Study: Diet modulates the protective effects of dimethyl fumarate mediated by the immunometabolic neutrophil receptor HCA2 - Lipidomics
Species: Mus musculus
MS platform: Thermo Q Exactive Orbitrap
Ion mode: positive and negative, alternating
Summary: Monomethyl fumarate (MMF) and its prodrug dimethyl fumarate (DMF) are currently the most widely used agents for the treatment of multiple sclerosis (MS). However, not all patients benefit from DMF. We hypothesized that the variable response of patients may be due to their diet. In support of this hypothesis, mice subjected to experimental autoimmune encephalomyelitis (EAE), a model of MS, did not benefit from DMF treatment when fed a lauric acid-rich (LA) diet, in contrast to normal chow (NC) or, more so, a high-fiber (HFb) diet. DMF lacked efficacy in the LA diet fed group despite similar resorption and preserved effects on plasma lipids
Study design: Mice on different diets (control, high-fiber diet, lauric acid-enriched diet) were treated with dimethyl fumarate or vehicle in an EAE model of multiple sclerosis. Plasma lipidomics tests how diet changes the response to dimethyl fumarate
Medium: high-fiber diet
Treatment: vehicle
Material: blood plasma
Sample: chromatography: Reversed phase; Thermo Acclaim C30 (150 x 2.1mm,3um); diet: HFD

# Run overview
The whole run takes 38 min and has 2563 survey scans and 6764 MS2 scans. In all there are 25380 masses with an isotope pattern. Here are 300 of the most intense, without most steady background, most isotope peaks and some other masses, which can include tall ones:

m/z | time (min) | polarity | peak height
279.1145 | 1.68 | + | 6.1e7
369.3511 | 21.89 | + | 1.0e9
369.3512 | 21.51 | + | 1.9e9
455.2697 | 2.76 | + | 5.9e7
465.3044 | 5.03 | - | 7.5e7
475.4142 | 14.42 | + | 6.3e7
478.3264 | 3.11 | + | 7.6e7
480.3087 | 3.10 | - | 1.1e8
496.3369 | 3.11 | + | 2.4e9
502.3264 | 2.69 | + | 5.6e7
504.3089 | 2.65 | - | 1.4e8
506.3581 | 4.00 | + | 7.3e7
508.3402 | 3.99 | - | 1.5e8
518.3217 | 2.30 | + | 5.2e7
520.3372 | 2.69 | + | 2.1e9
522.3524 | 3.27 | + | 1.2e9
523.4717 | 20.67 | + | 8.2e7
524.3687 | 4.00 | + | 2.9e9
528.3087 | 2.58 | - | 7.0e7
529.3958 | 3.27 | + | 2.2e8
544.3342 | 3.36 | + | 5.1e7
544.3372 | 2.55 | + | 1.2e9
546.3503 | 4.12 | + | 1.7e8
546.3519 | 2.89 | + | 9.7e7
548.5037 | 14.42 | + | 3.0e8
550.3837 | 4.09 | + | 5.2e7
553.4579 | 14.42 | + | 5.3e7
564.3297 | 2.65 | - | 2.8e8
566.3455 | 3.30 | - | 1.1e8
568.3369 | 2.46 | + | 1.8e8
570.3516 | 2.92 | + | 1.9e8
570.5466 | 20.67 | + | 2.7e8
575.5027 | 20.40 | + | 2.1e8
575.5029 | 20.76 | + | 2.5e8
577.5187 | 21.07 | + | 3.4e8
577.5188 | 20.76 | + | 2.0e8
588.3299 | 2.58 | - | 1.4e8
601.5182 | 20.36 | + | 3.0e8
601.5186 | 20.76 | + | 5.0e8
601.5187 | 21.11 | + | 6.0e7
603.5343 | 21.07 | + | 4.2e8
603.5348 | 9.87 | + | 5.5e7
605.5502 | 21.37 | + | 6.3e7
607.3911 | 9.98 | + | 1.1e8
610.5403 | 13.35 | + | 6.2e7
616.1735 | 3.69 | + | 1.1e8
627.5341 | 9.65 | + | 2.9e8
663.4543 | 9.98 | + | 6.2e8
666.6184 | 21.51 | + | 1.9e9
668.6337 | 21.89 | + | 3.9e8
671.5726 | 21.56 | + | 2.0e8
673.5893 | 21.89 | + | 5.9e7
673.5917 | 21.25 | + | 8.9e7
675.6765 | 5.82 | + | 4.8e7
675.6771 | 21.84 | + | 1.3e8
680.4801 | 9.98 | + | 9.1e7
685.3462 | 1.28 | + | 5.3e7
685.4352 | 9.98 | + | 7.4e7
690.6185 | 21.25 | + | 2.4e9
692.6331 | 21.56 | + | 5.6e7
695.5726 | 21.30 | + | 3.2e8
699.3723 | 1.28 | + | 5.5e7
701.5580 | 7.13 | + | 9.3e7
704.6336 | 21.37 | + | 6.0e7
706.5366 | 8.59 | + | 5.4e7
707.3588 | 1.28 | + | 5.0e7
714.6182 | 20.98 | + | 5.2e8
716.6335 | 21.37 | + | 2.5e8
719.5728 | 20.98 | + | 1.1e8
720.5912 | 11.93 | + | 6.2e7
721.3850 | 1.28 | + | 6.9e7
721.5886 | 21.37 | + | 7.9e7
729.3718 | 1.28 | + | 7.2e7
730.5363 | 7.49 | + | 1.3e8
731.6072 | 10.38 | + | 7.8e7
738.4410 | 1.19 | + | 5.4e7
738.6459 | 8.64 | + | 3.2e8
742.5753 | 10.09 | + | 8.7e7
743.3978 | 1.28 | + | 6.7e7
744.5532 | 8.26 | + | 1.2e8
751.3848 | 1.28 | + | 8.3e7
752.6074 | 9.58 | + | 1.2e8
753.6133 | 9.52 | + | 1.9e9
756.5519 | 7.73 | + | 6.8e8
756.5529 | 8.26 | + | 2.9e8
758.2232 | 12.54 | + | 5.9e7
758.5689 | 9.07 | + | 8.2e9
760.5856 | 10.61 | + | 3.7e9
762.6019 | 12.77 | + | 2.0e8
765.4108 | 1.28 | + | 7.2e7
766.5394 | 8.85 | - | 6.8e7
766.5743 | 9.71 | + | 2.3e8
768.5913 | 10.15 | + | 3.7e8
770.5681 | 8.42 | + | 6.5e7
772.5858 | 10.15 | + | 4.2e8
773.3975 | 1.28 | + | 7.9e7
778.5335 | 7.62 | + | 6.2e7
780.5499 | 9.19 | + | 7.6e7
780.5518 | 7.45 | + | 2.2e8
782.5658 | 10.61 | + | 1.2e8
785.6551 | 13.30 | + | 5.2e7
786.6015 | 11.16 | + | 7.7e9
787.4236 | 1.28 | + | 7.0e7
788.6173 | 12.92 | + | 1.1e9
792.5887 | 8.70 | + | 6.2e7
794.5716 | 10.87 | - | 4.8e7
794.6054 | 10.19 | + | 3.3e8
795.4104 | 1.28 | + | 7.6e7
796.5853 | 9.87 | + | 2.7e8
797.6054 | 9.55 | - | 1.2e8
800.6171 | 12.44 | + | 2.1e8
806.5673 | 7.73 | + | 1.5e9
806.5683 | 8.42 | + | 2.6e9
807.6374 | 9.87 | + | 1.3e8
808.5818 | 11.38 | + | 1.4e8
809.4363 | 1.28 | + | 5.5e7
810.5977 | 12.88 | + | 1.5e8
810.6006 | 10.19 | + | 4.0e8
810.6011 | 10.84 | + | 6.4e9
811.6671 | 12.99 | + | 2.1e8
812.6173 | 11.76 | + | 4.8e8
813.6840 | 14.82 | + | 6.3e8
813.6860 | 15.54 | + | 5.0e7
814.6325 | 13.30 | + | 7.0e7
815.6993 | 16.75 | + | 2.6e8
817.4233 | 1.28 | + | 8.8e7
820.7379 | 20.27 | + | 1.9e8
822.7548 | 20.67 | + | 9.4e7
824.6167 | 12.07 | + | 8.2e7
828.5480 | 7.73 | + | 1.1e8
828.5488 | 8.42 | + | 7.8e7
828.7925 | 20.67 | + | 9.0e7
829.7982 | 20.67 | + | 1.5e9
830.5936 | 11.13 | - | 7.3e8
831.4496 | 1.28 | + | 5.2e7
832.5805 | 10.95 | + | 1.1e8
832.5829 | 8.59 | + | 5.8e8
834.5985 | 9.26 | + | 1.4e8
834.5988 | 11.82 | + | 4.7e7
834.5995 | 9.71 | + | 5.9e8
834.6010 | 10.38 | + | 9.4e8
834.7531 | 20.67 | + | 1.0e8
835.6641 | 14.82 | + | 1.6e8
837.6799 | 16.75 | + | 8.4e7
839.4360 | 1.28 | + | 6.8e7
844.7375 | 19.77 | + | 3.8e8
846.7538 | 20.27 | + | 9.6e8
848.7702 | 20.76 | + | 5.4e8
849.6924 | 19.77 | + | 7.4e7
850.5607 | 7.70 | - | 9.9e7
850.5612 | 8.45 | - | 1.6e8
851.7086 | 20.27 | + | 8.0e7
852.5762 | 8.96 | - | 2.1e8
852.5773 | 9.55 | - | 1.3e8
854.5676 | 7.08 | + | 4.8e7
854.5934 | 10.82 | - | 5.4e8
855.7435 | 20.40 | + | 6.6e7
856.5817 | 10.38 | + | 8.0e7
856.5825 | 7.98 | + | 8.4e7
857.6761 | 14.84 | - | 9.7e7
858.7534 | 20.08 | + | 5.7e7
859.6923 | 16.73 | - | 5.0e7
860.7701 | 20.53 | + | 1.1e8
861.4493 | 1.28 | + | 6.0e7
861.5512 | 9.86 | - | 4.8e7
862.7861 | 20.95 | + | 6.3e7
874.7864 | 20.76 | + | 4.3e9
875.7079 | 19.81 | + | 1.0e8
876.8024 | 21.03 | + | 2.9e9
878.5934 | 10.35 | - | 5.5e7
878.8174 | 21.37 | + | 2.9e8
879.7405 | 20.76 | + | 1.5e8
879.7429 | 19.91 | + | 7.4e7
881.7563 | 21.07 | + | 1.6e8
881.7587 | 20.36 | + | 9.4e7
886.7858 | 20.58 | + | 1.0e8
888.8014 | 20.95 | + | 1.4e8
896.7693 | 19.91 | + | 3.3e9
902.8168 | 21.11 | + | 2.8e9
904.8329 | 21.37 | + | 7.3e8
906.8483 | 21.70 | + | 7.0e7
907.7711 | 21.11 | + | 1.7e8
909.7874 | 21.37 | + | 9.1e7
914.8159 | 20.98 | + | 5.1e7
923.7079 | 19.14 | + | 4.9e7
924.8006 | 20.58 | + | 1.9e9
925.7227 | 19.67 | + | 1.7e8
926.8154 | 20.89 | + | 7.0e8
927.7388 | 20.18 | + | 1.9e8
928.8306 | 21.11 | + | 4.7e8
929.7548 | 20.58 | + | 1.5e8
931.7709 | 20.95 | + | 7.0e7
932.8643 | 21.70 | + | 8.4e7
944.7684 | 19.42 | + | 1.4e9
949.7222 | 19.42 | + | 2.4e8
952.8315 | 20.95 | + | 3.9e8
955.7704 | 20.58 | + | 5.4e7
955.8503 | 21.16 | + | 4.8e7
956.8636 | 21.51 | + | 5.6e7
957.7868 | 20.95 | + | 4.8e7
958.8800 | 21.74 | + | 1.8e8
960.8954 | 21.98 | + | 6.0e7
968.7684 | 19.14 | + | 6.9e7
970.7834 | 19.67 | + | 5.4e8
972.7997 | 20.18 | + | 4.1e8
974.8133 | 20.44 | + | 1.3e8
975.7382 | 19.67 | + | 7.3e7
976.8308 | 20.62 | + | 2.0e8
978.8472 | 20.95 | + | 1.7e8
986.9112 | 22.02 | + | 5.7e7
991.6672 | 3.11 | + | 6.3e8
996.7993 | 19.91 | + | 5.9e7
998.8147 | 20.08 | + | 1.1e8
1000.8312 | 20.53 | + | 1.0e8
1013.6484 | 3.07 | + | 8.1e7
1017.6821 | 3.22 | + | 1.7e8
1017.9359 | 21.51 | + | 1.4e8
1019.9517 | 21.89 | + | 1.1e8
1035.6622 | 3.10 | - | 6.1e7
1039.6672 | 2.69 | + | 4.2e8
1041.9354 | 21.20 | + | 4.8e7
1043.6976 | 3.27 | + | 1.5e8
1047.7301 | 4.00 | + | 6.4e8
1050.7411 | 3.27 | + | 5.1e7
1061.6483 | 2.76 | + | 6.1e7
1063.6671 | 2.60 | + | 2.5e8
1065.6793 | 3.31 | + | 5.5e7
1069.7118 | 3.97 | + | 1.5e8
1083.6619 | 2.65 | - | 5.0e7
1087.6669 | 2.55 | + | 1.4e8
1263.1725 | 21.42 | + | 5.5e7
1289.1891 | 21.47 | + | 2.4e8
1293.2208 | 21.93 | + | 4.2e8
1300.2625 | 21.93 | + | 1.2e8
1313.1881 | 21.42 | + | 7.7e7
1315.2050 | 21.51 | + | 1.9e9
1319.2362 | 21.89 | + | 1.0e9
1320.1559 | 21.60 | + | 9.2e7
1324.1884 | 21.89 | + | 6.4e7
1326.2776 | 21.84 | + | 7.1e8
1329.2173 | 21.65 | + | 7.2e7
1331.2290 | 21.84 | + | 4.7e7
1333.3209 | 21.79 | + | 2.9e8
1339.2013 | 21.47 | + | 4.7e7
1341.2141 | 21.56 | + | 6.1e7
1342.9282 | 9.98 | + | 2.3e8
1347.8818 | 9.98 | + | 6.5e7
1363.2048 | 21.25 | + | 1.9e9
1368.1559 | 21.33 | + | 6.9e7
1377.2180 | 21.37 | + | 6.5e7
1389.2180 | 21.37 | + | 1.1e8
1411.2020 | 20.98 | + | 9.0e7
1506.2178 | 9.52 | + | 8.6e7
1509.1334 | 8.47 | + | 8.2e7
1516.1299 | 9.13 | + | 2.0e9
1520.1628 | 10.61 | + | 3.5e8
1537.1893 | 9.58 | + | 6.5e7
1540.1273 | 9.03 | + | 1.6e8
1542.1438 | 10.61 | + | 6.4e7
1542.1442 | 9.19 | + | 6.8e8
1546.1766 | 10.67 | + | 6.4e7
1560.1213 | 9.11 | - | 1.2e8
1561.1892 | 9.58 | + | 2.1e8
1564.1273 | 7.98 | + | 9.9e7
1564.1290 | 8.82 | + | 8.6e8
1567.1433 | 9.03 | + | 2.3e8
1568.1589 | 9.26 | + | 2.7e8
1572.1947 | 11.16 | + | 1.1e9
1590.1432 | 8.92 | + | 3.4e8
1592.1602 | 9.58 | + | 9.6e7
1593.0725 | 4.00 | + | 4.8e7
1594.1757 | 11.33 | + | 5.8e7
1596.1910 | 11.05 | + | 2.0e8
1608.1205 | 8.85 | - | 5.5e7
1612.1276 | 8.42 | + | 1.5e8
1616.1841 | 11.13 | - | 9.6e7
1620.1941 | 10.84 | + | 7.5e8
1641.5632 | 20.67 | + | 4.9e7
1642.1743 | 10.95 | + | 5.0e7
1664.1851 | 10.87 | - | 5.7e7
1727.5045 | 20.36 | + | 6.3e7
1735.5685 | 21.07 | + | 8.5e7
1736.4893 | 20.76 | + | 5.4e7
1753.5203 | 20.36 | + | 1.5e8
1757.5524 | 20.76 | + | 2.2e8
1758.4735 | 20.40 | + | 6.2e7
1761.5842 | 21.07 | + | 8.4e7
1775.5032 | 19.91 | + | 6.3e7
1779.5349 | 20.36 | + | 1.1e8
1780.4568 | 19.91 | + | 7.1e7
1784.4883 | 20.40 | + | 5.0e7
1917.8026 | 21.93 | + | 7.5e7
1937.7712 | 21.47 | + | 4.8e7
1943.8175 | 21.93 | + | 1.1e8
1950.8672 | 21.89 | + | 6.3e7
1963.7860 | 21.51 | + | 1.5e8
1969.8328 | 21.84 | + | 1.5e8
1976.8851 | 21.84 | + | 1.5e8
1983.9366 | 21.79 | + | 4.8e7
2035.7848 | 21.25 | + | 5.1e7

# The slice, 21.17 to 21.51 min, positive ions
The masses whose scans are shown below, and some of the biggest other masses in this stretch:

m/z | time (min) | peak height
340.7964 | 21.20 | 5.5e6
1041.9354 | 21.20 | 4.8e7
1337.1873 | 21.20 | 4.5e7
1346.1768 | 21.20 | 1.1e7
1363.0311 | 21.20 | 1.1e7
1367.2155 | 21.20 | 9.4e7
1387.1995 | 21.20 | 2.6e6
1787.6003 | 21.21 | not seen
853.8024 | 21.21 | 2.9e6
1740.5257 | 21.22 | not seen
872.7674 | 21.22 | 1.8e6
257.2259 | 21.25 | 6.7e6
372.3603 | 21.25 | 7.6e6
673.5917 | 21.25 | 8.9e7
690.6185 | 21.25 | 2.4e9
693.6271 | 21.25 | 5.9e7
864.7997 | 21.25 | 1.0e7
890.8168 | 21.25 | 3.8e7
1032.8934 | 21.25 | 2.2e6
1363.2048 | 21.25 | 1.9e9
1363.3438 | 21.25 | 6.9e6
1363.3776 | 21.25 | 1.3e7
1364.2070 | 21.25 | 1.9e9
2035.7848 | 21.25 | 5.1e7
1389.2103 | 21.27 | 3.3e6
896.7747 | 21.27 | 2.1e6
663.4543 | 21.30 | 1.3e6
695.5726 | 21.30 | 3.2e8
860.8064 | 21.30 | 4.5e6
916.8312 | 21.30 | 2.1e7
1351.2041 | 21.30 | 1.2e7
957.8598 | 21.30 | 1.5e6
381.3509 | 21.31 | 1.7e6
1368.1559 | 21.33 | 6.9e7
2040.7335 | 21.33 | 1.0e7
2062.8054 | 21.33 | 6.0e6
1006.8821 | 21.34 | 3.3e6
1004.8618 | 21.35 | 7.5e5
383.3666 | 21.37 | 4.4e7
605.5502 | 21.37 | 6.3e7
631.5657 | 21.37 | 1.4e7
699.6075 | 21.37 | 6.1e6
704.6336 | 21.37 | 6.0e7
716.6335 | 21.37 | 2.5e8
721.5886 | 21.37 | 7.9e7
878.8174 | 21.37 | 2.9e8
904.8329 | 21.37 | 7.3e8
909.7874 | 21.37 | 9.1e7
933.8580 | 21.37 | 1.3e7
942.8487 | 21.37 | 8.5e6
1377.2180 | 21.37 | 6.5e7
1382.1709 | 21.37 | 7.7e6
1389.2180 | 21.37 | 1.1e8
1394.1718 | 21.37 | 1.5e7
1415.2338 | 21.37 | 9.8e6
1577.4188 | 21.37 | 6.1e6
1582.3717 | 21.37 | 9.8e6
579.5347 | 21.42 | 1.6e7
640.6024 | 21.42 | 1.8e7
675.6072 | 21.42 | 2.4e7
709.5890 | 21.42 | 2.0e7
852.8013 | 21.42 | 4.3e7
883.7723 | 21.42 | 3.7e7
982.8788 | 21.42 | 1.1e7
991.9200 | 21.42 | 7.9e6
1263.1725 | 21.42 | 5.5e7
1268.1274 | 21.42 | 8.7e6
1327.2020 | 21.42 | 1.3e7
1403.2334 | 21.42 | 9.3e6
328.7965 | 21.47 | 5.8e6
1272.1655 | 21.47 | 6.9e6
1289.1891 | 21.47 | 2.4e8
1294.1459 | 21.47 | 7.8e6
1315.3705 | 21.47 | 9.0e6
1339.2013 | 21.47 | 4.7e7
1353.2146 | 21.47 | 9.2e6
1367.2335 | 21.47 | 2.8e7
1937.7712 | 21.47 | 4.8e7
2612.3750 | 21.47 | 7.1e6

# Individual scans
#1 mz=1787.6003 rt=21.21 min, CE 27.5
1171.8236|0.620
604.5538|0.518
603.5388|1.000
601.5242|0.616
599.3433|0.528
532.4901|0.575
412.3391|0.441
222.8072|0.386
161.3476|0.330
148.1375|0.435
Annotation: Composition C114H212NO12+; not identified further. Another ion of the same compound would help confirm this. Some main peaks are unassigned, so the spectrum may be mixed.

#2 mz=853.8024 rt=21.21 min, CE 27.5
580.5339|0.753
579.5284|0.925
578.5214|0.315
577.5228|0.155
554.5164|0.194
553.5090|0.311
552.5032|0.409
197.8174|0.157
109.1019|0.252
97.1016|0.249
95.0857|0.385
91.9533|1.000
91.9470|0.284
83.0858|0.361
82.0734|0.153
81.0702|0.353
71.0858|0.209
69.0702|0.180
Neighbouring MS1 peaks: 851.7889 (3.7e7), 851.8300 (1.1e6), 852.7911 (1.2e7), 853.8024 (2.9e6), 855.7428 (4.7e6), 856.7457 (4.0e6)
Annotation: Low-mass fragments fit 109.1019 C8H13+, 97.1016 C7H13+, 95.0857 C7H11+, 83.0858 C6H11+, 81.0702 C6H9+, 71.0858 C5H11+, 69.0702 C5H9+.

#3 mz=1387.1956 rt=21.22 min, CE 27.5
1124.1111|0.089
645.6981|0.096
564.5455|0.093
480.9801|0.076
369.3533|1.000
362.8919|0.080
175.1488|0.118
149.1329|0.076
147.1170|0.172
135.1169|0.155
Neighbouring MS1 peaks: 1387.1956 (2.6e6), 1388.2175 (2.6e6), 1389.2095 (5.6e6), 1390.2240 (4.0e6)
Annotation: Low-mass fragments fit 149.1329 C11H17+, 147.1170 C11H15+, 135.1169 C10H15+.

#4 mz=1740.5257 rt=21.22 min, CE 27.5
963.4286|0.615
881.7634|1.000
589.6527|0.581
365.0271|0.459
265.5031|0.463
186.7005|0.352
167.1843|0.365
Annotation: Best ion formula, uncertain: C110H204NaO12+. Some main peaks are unassigned, so the spectrum may be mixed.

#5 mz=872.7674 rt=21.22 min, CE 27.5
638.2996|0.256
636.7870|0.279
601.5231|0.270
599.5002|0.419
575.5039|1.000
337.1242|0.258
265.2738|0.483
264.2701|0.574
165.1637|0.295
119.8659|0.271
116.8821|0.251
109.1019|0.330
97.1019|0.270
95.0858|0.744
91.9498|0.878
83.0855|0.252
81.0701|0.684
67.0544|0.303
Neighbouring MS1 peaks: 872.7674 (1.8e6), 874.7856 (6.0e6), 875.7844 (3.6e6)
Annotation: Best ion formula, uncertain: C55H102NO6+.
Fragment ions:
- 67.0544 = C5H7+
- 81.0701 = C6H9+
- 83.0855 = C6H11+
- 95.0858 = C7H11+
- 97.1019 = C7H13+
- 109.1019 = C8H13+
- 165.1637 = C12H21+
- 264.2701 = C18H34N+
- 575.5039 = C37H67O4+
- 601.5231 = C39H69O4+

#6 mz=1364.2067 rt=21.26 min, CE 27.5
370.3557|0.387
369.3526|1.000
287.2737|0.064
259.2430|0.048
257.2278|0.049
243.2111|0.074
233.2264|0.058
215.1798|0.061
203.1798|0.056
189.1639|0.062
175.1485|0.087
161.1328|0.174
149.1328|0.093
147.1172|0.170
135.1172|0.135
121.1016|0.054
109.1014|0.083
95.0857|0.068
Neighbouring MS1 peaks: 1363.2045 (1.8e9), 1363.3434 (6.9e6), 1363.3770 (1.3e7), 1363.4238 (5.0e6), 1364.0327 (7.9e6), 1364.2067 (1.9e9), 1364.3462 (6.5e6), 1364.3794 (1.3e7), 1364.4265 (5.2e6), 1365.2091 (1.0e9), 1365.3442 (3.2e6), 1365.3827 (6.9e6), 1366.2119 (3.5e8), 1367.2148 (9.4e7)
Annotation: Low-mass fragments fit 161.1328 C12H17+, 149.1328 C11H17+, 147.1172 C11H15+, 135.1172 C10H15+, 121.1016 C9H13+, 109.1014 C8H13+, 95.0857 C7H11+.

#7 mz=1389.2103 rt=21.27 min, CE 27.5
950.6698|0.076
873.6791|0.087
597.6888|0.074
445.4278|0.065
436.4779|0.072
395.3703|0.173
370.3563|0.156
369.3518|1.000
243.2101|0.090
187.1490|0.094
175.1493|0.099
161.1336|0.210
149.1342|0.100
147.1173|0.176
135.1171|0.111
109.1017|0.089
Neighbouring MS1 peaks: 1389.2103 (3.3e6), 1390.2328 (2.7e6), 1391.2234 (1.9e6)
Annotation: Low-mass fragments fit 161.1336 C12H17+, 149.1342 C11H17+, 147.1173 C11H15+, 135.1171 C10H15+, 109.1017 C8H13+.

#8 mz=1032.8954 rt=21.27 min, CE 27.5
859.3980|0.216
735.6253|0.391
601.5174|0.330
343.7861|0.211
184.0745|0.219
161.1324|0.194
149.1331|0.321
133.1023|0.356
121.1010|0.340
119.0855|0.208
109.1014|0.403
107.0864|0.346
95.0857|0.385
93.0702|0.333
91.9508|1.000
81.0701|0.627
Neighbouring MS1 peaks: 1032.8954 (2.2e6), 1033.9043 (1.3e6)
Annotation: Best ion formula, uncertain: C67H118NO6+.
Fragment ions:
- 81.0701 = C6H9+
- 93.0702 = C7H9+
- 95.0857 = C7H11+
- 107.0864 = C8H11+
- 109.1014 = C8H13+
- 119.0855 = C9H11+
- 121.1010 = C9H13+
- 133.1023 = C10H13+
- 149.1331 = C11H17+
- 161.1324 = C12H17+
- 601.5174 = C39H69O4+
- 735.6253 = C49H83O4+

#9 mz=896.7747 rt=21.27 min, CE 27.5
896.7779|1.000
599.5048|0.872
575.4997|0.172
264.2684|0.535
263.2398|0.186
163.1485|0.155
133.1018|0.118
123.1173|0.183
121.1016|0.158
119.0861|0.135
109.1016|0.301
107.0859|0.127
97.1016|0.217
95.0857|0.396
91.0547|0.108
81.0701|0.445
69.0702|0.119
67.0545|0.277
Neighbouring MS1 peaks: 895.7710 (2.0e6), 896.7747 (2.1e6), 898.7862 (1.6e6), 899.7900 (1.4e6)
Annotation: Best ion formula, uncertain: C55H103NNaO6+. Another ion of the same compound would help confirm this.
Fragment ions:
- 67.0545 = C5H7+
- 69.0702 = C5H9+
- 81.0701 = C6H9+
- 91.0547 = C7H7+
- 95.0857 = C7H11+
- 97.1016 = C7H13+
- 107.0859 = C8H11+
- 109.1016 = C8H13+
- 119.0861 = C9H11+
- 121.1016 = C9H13+
- 123.1173 = C9H15+
- 133.1018 = C10H13+
- 163.1485 = C12H19+
- 263.2398 = C18H31O+
- 575.4997 = C35H68NaO4+
- 896.7779 = C55H103NNaO6+ (precursor)

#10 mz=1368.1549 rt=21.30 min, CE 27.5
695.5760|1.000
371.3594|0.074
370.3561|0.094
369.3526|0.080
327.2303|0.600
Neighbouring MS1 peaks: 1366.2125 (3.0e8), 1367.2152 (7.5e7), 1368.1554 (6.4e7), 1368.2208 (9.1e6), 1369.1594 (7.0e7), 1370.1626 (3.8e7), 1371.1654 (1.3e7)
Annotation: Composition C94H152NaO4+; not identified further. Another ion of the same compound would help confirm this. Some main peaks are unassigned, so the spectrum may be mixed.

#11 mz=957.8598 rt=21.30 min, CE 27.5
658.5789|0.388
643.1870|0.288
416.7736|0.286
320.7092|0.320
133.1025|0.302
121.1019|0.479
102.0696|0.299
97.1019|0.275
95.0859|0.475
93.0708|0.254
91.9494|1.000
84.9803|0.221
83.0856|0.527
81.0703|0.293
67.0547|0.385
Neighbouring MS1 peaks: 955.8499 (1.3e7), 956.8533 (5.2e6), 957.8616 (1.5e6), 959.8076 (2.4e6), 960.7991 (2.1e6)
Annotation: Best ion formula, uncertain: C60H113N2O6+. Another ion of the same compound would help confirm this.
Fragment ions:
- 67.0547 = C5H7+
- 81.0703 = C6H9+
- 83.0856 = C6H11+
- 93.0708 = C7H9+
- 95.0859 = C7H11+
- 97.1019 = C7H13+
- 121.1019 = C9H13+
- 133.1025 = C10H13+
- 658.5789 = C42H76NO4+

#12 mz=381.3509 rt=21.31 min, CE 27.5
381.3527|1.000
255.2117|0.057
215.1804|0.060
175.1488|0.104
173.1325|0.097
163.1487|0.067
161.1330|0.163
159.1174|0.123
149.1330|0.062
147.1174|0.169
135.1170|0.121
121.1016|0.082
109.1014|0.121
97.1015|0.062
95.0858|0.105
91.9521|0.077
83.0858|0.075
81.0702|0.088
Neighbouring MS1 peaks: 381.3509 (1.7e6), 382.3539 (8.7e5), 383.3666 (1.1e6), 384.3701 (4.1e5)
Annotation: Composition C28H45+; not identified further.
Possible structures (probability):
- 24-Methylenecholesterol, C=C(CCC(C)C1CCC2C3CC=C4CC(O)CCC4(C)C3CCC12C)C(C)C as [M+H-H2O]+: 0.07
- CC(CC1=CCCCC1)C1CCC2C3CC=C4CCCCC4(C)C3CCC12C as [M+H]+: 0.04
- CC(C=CC(C)C(C)C)=C1CCC2C3CC=C4CCCCC4(C)C3CCC12C as [M+H]+: 0.03
- CCC(C)(O)CCCC(C)C1CCC2C3CC=C4CC(O)CCC4(C)C3CCC12C as [M+H-2H2O]+: 0.03
- none of these: 0.83
Fragment ions:
- 81.0702 = C6H9+
- 83.0858 = C6H11+
- 95.0858 = C7H11+
- 97.1015 = C7H13+
- 109.1014 = C8H13+
- 121.1016 = C9H13+
- 135.1170 = C10H15+
- 147.1174 = C11H15+
- 149.1330 = C11H17+
- 159.1174 = C12H15+
- 161.1330 = C12H17+
- 163.1487 = C12H19+
- 173.1325 = C13H17+
- 175.1488 = C13H19+
- 215.1804 = C16H23+
- 255.2117 = C19H27+
- 381.3527 = C28H45+ (precursor)

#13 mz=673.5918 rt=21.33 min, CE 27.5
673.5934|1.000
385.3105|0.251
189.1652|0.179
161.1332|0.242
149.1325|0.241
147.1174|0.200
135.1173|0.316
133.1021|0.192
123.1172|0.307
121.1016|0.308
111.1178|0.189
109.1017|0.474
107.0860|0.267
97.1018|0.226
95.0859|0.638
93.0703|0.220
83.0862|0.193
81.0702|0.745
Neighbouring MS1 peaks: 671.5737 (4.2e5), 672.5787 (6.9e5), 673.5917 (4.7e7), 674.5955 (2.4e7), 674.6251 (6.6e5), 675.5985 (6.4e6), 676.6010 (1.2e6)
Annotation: Likely the lipid CE 20:4 (C47H76O2, [M+H]+).
Fragment ions:
- 81.0702 = C6H9+
- 83.0862 = C6H11+
- 93.0703 = C7H9+
- 95.0859 = C7H11+
- 97.1018 = C7H13+
- 107.0860 = C8H11+
- 109.1017 = C8H13+
- 111.1178 = C8H15+
- 121.1016 = C9H13+
- 123.1172 = C9H15+
- 133.1021 = C10H13+
- 135.1173 = C10H15+
- 147.1174 = C11H15+
- 149.1325 = C11H17+
- 161.1332 = C12H17+
- 189.1652 = C14H21+
- 385.3105 = C26H41O2+
- 673.5934 = C47H77O2+ (precursor)

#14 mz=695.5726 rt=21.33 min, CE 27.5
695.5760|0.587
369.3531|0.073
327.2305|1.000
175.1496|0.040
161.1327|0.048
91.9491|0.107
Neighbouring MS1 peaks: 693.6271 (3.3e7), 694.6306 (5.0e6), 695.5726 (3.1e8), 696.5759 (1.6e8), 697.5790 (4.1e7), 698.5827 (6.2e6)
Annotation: Comes out with scan 13, and the two masses fit one molecule, C47H76O2, as [M+H]+ there and [M+Na]+ here. Likely the lipid CE 20:4 (C47H76O2, [M+Na]+).
Fragment ions:
- 161.1327 = C12H17+
- 175.1496 = C13H19+
- 695.5760 = C47H76NaO2+ (precursor)

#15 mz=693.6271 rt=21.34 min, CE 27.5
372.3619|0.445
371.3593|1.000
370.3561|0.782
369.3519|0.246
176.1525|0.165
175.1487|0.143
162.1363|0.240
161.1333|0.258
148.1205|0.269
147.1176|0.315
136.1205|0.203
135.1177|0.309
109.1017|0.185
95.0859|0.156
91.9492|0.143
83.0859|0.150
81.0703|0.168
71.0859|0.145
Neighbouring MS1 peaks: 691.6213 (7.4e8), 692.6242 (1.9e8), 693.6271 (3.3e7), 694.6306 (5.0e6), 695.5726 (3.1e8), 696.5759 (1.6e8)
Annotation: Low-mass fragments fit 161.1333 C12H17+, 147.1176 C11H15+, 135.1177 C10H15+, 109.1017 C8H13+, 95.0859 C7H11+, 83.0859 C6H11+, 81.0703 C6H9+, 71.0859 C5H11+.

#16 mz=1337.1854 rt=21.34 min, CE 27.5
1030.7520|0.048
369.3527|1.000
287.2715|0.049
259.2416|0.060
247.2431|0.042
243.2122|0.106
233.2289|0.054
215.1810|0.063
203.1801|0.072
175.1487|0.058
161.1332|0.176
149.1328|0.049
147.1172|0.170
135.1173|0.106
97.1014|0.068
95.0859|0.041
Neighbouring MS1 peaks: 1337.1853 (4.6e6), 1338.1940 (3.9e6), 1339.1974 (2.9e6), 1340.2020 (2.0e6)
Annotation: Low-mass fragments fit 161.1332 C12H17+, 147.1172 C11H15+, 135.1173 C10H15+, 97.1014 C7H13+.

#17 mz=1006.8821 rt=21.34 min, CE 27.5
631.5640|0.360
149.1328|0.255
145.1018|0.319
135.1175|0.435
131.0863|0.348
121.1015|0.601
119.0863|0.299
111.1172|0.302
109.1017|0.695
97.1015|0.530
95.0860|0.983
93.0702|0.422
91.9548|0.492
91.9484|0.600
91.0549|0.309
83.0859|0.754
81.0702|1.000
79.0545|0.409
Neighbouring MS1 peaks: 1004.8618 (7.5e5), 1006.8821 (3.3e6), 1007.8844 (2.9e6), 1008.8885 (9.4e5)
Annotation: triacylglycerol; TG 62:7; C65H112O6; [M+NH4]+.
Fragment ions:
- 79.0545 = C6H7+
- 81.0702 = C6H9+
- 83.0859 = C6H11+
- 91.0549 = C7H7+
- 93.0702 = C7H9+
- 95.0860 = C7H11+
- 97.1015 = C7H13+
- 109.1017 = C8H13+
- 111.1172 = C8H15+
- 119.0863 = C9H11+
- 121.1015 = C9H13+
- 131.0863 = C10H11+
- 135.1175 = C10H15+
- 145.1018 = C11H13+
- 149.1328 = C11H17+
- 631.5640 = C41H75O4+

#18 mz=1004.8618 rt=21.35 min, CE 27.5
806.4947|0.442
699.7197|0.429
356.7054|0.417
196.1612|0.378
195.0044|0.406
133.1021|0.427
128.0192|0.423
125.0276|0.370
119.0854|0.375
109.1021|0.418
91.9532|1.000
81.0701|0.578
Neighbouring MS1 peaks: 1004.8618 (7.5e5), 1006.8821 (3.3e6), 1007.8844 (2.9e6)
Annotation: Best ion formula, uncertain: C65H114NO6+.

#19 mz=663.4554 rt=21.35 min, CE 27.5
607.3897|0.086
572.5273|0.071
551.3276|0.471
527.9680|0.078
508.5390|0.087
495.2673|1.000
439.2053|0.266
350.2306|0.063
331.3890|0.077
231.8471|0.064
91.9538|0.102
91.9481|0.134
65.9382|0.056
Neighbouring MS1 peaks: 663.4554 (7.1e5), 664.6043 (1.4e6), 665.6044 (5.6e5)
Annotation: Likely Tris(2,4-di-tert-butylphenyl)phosphate, CC(C)(C)c1ccc(OP(=O)(Oc2ccc(C(C)(C)C)cc2C(C)(C)C)Oc2ccc(C(C)(C)C)cc2C(C)(C)C)c(C(C)(C)C)c1 (C42H63O4P, [M+H]+). A better scan would help confirm this.
Possible structures for C42H63O4P [M+H]+ (probability):
- Tris(2,4-di-tert-butylphenyl)phosphate, CC(C)(C)c1ccc(OP(=O)(Oc2ccc(C(C)(C)C)cc2C(C)(C)C)Oc2ccc(C(C)(C)C)cc2C(C)(C)C)c(C(C)(C)C)c1: 0.71
- tris(3,5-ditert-butylphenyl) phosphate, CC(C)(C)c1cc(OP(=O)(Oc2cc(C(C)(C)C)cc(C(C)(C)C)c2)Oc2cc(C(C)(C)C)cc(C(C)(C)C)c2)cc(C(C)(C)C)c1: 0.04
- none of these: 0.25
Fragment ions:
- 439.2053 = C26H32O4P+
- 495.2673 = C30H40O4P+
- 551.3276 = C34H48O4P+
- 607.3897 = C38H56O4P+ loss of C4H8

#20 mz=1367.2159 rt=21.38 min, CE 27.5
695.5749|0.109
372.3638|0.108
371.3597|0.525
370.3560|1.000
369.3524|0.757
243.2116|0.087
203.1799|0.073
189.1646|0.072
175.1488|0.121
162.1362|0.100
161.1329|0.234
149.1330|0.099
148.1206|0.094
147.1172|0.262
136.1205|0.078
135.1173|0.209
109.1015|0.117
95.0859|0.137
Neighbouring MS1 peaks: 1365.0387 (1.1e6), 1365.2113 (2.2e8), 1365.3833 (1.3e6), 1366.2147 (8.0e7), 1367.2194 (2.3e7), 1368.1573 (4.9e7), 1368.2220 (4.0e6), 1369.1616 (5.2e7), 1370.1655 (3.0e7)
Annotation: Low-mass fragments fit 161.1329 C12H17+, 149.1330 C11H17+, 147.1172 C11H15+, 135.1173 C10H15+, 109.1015 C8H13+, 95.0859 C7H11+.

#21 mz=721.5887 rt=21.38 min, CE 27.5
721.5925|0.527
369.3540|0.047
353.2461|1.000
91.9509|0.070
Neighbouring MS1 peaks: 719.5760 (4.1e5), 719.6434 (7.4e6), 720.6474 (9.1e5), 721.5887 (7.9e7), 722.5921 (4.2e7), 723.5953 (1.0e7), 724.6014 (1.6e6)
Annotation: Tentatively the lipid CE 22:5 (C49H78O2, [M+Na]+).
Fragment ions:
- 369.3540 = C27H45+
- 721.5925 = C49H78NaO2+ (precursor)

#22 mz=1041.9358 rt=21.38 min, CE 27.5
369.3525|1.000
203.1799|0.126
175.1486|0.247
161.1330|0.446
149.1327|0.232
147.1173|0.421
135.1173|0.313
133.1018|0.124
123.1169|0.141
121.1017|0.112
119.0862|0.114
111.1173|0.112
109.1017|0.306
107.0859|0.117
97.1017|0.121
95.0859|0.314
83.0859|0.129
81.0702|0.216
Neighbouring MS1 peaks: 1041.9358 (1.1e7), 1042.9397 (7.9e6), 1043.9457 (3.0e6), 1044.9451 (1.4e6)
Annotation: Low-mass fragments fit 161.1330 C12H17+, 149.1327 C11H17+, 147.1173 C11H15+, 135.1173 C10H15+, 133.1018 C10H13+, 123.1169 C9H15+, 121.1017 C9H13+, 119.0862 C9H11+, 111.1173 C8H15+, 109.1017 C8H13+, 107.0859 C8H11+, 97.1017 C7H13+, 95.0859 C7H11+, 83.0859 C6H11+, 81.0702 C6H9+.

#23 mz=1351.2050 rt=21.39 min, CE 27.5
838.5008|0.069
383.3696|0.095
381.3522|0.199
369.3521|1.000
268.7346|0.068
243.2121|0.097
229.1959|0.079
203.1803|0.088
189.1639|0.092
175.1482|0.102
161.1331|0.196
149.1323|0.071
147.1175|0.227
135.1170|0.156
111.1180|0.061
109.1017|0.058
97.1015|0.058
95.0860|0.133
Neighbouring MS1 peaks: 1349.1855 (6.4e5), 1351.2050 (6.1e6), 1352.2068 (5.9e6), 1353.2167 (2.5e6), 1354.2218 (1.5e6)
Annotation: Low-mass fragments fit 161.1331 C12H17+, 147.1175 C11H15+, 135.1170 C10H15+, 111.1180 C8H15+, 109.1017 C8H13+, 97.1015 C7H13+, 95.0860 C7H11+.

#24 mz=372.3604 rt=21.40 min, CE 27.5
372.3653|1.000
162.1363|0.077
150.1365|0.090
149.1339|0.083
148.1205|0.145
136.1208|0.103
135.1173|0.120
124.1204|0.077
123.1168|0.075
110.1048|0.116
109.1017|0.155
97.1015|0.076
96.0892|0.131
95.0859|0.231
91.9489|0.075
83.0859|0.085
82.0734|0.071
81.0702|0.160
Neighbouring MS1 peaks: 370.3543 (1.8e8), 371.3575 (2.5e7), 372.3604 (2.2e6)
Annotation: Low-mass fragments fit 149.1339 C11H17+, 135.1173 C10H15+, 109.1017 C8H13+, 97.1015 C7H13+, 95.0859 C7H11+, 83.0859 C6H11+, 81.0702 C6H9+.

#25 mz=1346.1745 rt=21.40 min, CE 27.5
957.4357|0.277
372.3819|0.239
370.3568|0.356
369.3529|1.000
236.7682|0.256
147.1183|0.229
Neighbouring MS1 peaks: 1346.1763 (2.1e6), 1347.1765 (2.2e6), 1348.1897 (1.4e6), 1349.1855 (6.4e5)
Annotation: Likely the lipid CE 20:4 (C47H76O2, [2M+H]+). Another ion of the same compound would help confirm this.
Fragment ions:
- 147.1183 = C11H15+
- 369.3529 = C27H45+

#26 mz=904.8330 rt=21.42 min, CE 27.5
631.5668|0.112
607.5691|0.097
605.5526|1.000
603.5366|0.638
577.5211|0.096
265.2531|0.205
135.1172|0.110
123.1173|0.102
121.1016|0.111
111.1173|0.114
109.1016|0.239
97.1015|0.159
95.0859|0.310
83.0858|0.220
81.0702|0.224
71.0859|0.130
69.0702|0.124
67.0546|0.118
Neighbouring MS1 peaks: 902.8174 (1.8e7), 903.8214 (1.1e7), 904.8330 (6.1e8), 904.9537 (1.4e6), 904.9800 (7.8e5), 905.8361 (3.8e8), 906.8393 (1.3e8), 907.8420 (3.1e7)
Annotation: Level 3: TG 54:2 | C57H106O6 | [M+NH4]+.
Fragment ions:
- 67.0546 = C5H7+
- 69.0702 = C5H9+
- 71.0859 = C5H11+
- 81.0702 = C6H9+
- 83.0858 = C6H11+
- 95.0859 = C7H11+
- 97.1015 = C7H13+
- 109.1016 = C8H13+
- 111.1173 = C8H15+
- 121.1016 = C9H13+
- 123.1173 = C9H15+
- 135.1172 = C10H15+
- 265.2531 = C18H33O+
- 577.5211 = C37H69O4+
- 603.5366 = C39H71O4+
- 605.5526 = C39H73O4+
- 607.5691 = C39H75O4+
- 631.5668 = C41H75O4+

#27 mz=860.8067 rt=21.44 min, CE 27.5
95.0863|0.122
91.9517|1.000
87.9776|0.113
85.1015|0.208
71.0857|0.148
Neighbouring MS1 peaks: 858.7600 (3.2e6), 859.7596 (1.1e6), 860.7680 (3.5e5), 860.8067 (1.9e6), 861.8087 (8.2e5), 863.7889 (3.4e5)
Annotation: Best ion formula, uncertain: C55H106NO5+. A better scan would help confirm this. Some main peaks are unassigned, so the spectrum may be mixed.

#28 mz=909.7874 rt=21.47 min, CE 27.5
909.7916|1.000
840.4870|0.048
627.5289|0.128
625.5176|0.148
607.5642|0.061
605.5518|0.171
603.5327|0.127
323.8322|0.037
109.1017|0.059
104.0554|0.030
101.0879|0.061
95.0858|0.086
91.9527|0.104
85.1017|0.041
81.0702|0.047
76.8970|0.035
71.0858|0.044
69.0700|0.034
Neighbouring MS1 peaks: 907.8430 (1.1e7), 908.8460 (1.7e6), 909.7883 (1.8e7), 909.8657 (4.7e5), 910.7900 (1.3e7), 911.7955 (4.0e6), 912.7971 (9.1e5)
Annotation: Appears at about the same time as scan 26, and the two masses fit one molecule, C57H106O6, as [M+NH4]+ there and [M+Na]+ here. The ion is then C57H106NaO6+.
Fragment ions:
- 69.0700 = C5H9+
- 71.0858 = C5H11+
- 81.0702 = C6H9+
- 85.1017 = C6H13+
- 95.0858 = C7H11+
- 109.1017 = C8H13+
- 625.5176 = C39H70NaO4+
- 909.7916 = C57H106NaO6+ (precursor)

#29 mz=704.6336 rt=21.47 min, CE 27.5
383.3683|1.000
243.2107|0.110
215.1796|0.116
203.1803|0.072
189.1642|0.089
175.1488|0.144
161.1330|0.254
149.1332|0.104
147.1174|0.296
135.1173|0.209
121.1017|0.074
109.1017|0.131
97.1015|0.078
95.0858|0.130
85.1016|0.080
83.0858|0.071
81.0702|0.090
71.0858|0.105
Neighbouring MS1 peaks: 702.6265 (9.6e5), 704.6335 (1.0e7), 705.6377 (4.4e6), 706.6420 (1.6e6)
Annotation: Ion C48H82NO2+, likely [M+NH4]+ of C48H78O2; structure open. Likely class: Steroids and steroid derivatives.
Possible structures for C48H78O2 [M+NH4]+ (probability):
- CCCCCC=CCC=CCC=CCCCCCCC(=O)OC1CCC2(C)C(=CCC3C2CCC2(C)C(C(C)C=CC(C)C(C)C)CCC32)C1: 0.50
- CCC=CCC=CCC=CCC=CCCCCCC(=O)OC1CCC2(C)C(=CCC3C2CCC2(C)C(C(C)CCC(CC)C(C)C)CCC32)C1: 0.06
- none of these: 0.44
Fragment ions:
- 71.0858 = C5H11+
- 81.0702 = C6H9+
- 83.0858 = C6H11+
- 85.1016 = C6H13+
- 95.0858 = C7H11+
- 97.1015 = C7H13+
- 109.1017 = C8H13+
- 121.1017 = C9H13+
- 135.1173 = C10H15+
- 147.1174 = C11H15+
- 149.1332 = C11H17+
- 161.1330 = C12H17+
- 175.1488 = C13H19+
- 189.1642 = C14H21+
- 203.1803 = C15H23+
- 215.1796 = C16H23+
- 243.2107 = C18H27+
- 383.3683 = C28H47+

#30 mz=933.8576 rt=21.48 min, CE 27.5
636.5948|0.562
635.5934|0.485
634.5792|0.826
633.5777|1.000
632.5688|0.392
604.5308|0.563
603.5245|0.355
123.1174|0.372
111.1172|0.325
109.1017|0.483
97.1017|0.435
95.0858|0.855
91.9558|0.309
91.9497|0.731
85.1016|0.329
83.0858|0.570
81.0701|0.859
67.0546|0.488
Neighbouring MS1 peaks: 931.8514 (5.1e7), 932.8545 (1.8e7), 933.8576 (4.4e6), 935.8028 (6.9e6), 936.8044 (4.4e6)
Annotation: Best ion formula, uncertain: C58H113N2O6+. Another ion of the same compound would help confirm this.
Fragment ions:
- 67.0546 = C5H7+
- 81.0701 = C6H9+
- 83.0858 = C6H11+
- 85.1016 = C6H13+
- 95.0858 = C7H11+
- 97.1017 = C7H13+
- 109.1017 = C8H13+
- 111.1172 = C8H15+
- 123.1174 = C9H15+
- 604.5308 = C38H70NO4+
- 633.5777 = C36H77N2O6+
- 634.5792 = C40H76NO4+
- 636.5948 = C40H78NO4+

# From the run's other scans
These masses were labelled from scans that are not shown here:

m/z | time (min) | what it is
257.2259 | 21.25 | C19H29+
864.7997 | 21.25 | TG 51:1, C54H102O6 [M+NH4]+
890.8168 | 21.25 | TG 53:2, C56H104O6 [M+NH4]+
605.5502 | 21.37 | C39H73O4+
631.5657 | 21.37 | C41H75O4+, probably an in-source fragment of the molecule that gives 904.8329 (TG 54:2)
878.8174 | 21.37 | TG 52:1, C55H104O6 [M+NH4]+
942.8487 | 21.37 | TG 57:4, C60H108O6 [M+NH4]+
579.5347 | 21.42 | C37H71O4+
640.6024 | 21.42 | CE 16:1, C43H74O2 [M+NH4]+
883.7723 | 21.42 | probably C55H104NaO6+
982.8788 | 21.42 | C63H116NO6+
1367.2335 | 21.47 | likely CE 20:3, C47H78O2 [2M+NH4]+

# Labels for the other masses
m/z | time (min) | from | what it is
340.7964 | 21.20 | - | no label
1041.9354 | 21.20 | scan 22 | no label
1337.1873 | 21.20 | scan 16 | no label
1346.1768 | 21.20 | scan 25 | likely CE 20:4, C47H76O2 [2M+H]+
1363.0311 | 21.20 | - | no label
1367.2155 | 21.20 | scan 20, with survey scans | probably an isotope peak of 1363.2048
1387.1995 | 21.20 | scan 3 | no label
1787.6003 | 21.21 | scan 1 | probably C114H212NO12+ (the spectrum may be mixed) (not in the survey scan, so doubtful)
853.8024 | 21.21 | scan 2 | no label
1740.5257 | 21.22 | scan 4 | tentatively C110H204NaO12+ (the spectrum may be mixed) (not in the survey scan, so doubtful)
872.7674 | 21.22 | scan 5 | tentatively C55H102NO6+
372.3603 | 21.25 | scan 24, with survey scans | probably an isotope peak of 369.3511
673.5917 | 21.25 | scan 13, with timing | probably [M+H]+ of the molecule that gives 695.5726 (likely CE 20:4)
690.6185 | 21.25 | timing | probably [M+NH4]+ of the molecule that gives 695.5726 (likely CE 20:4)
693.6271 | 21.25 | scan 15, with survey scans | probably an isotope peak of 690.6185
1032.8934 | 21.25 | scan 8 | tentatively C67H118NO6+
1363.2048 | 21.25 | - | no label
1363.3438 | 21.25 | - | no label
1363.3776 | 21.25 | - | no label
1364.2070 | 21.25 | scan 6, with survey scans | probably an isotope peak of 1363.2048
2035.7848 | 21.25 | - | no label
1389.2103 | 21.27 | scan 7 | no label
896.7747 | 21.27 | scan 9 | tentatively C55H103NNaO6+
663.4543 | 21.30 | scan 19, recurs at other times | likely Tris(2,4-di-tert-butylphenyl)phosphate, C42H63O4P [M+H]+, usually a lab contaminant (perhaps background, or a peak's tail)
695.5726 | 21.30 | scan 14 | likely CE 20:4, C47H76O2 [M+Na]+
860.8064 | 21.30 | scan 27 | tentatively C55H106NO5+ (the spectrum may be mixed)
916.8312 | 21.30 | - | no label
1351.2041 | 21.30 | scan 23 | no label
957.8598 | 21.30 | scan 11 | tentatively C60H113N2O6+
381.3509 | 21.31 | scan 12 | C28H45+
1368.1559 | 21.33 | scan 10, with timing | probably [2M+Na]+ of the molecule that gives 695.5726 (likely CE 20:4)
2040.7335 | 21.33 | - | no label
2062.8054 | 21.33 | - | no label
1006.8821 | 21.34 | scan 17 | TG 62:7, C65H112O6 [M+NH4]+
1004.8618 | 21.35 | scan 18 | tentatively C65H114NO6+
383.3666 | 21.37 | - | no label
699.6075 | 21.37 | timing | probably [M+H]+ of the molecule that gives 721.5886 (tentatively CE 22:5)
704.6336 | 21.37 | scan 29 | probably C48H78O2 [M+NH4]+
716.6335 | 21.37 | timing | probably [M+NH4]+ of the molecule that gives 721.5886 (tentatively CE 22:5)
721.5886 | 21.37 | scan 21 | tentatively CE 22:5, C49H78O2 [M+Na]+
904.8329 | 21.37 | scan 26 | TG 54:2, C57H106O6 [M+NH4]+
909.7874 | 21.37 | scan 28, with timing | probably [M+Na]+ of the molecule that gives 904.8329 (TG 54:2)
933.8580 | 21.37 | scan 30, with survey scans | probably an isotope peak of 930.8478, and not the ion that its scan alone suggests
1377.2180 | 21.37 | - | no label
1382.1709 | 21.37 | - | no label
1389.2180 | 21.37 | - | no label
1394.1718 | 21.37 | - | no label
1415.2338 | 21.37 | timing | probably [2M+NH4]+ of the molecule that gives 721.5886 (tentatively CE 22:5)
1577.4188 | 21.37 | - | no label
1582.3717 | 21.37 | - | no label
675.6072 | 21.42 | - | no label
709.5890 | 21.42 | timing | probably [M+Na]+ of the molecule that gives 704.6336 (C48H78O2)
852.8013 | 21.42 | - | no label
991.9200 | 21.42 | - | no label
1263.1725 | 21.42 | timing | probably [2M+NH4]+ of the molecule that gives 640.6024 (CE 16:1)
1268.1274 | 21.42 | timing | probably [2M+Na]+ of the molecule that gives 640.6024 (CE 16:1)
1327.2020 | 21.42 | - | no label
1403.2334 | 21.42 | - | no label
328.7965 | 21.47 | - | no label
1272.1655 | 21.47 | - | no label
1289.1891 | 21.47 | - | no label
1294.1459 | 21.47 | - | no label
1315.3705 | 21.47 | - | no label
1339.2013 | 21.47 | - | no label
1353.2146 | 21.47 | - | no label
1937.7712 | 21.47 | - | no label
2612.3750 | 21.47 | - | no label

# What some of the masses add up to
- At 21.30 min, 4 masses probably come from one molecule, likely CE 20:4 (C47H76O2): 695.5726 [M+Na]+, 673.5917 [M+H]+, 690.6185 [M+NH4]+ and 1368.1559 [2M+Na]+.
- At 21.37 min, 3 masses probably come from one molecule, TG 54:2 (C57H106O6): 904.8329 [M+NH4]+, 909.7874 [M+Na]+ and 631.5657 fragment.
- At 21.37 min, 4 masses probably come from one molecule, tentatively CE 22:5 (C49H78O2): 721.5886 [M+Na]+, 699.6075 [M+H]+, 716.6335 [M+NH4]+ and 1415.2338 [2M+NH4]+.
- At 21.37 min, 2 masses probably come from one molecule, C48H78O2: 704.6336 [M+NH4]+ and 709.5890 [M+Na]+.
- At 21.42 min, 3 masses probably come from one molecule, CE 16:1 (C43H74O2): 640.6024 [M+NH4]+, 1268.1274 [2M+Na]+ and 1263.1725 [2M+NH4]+.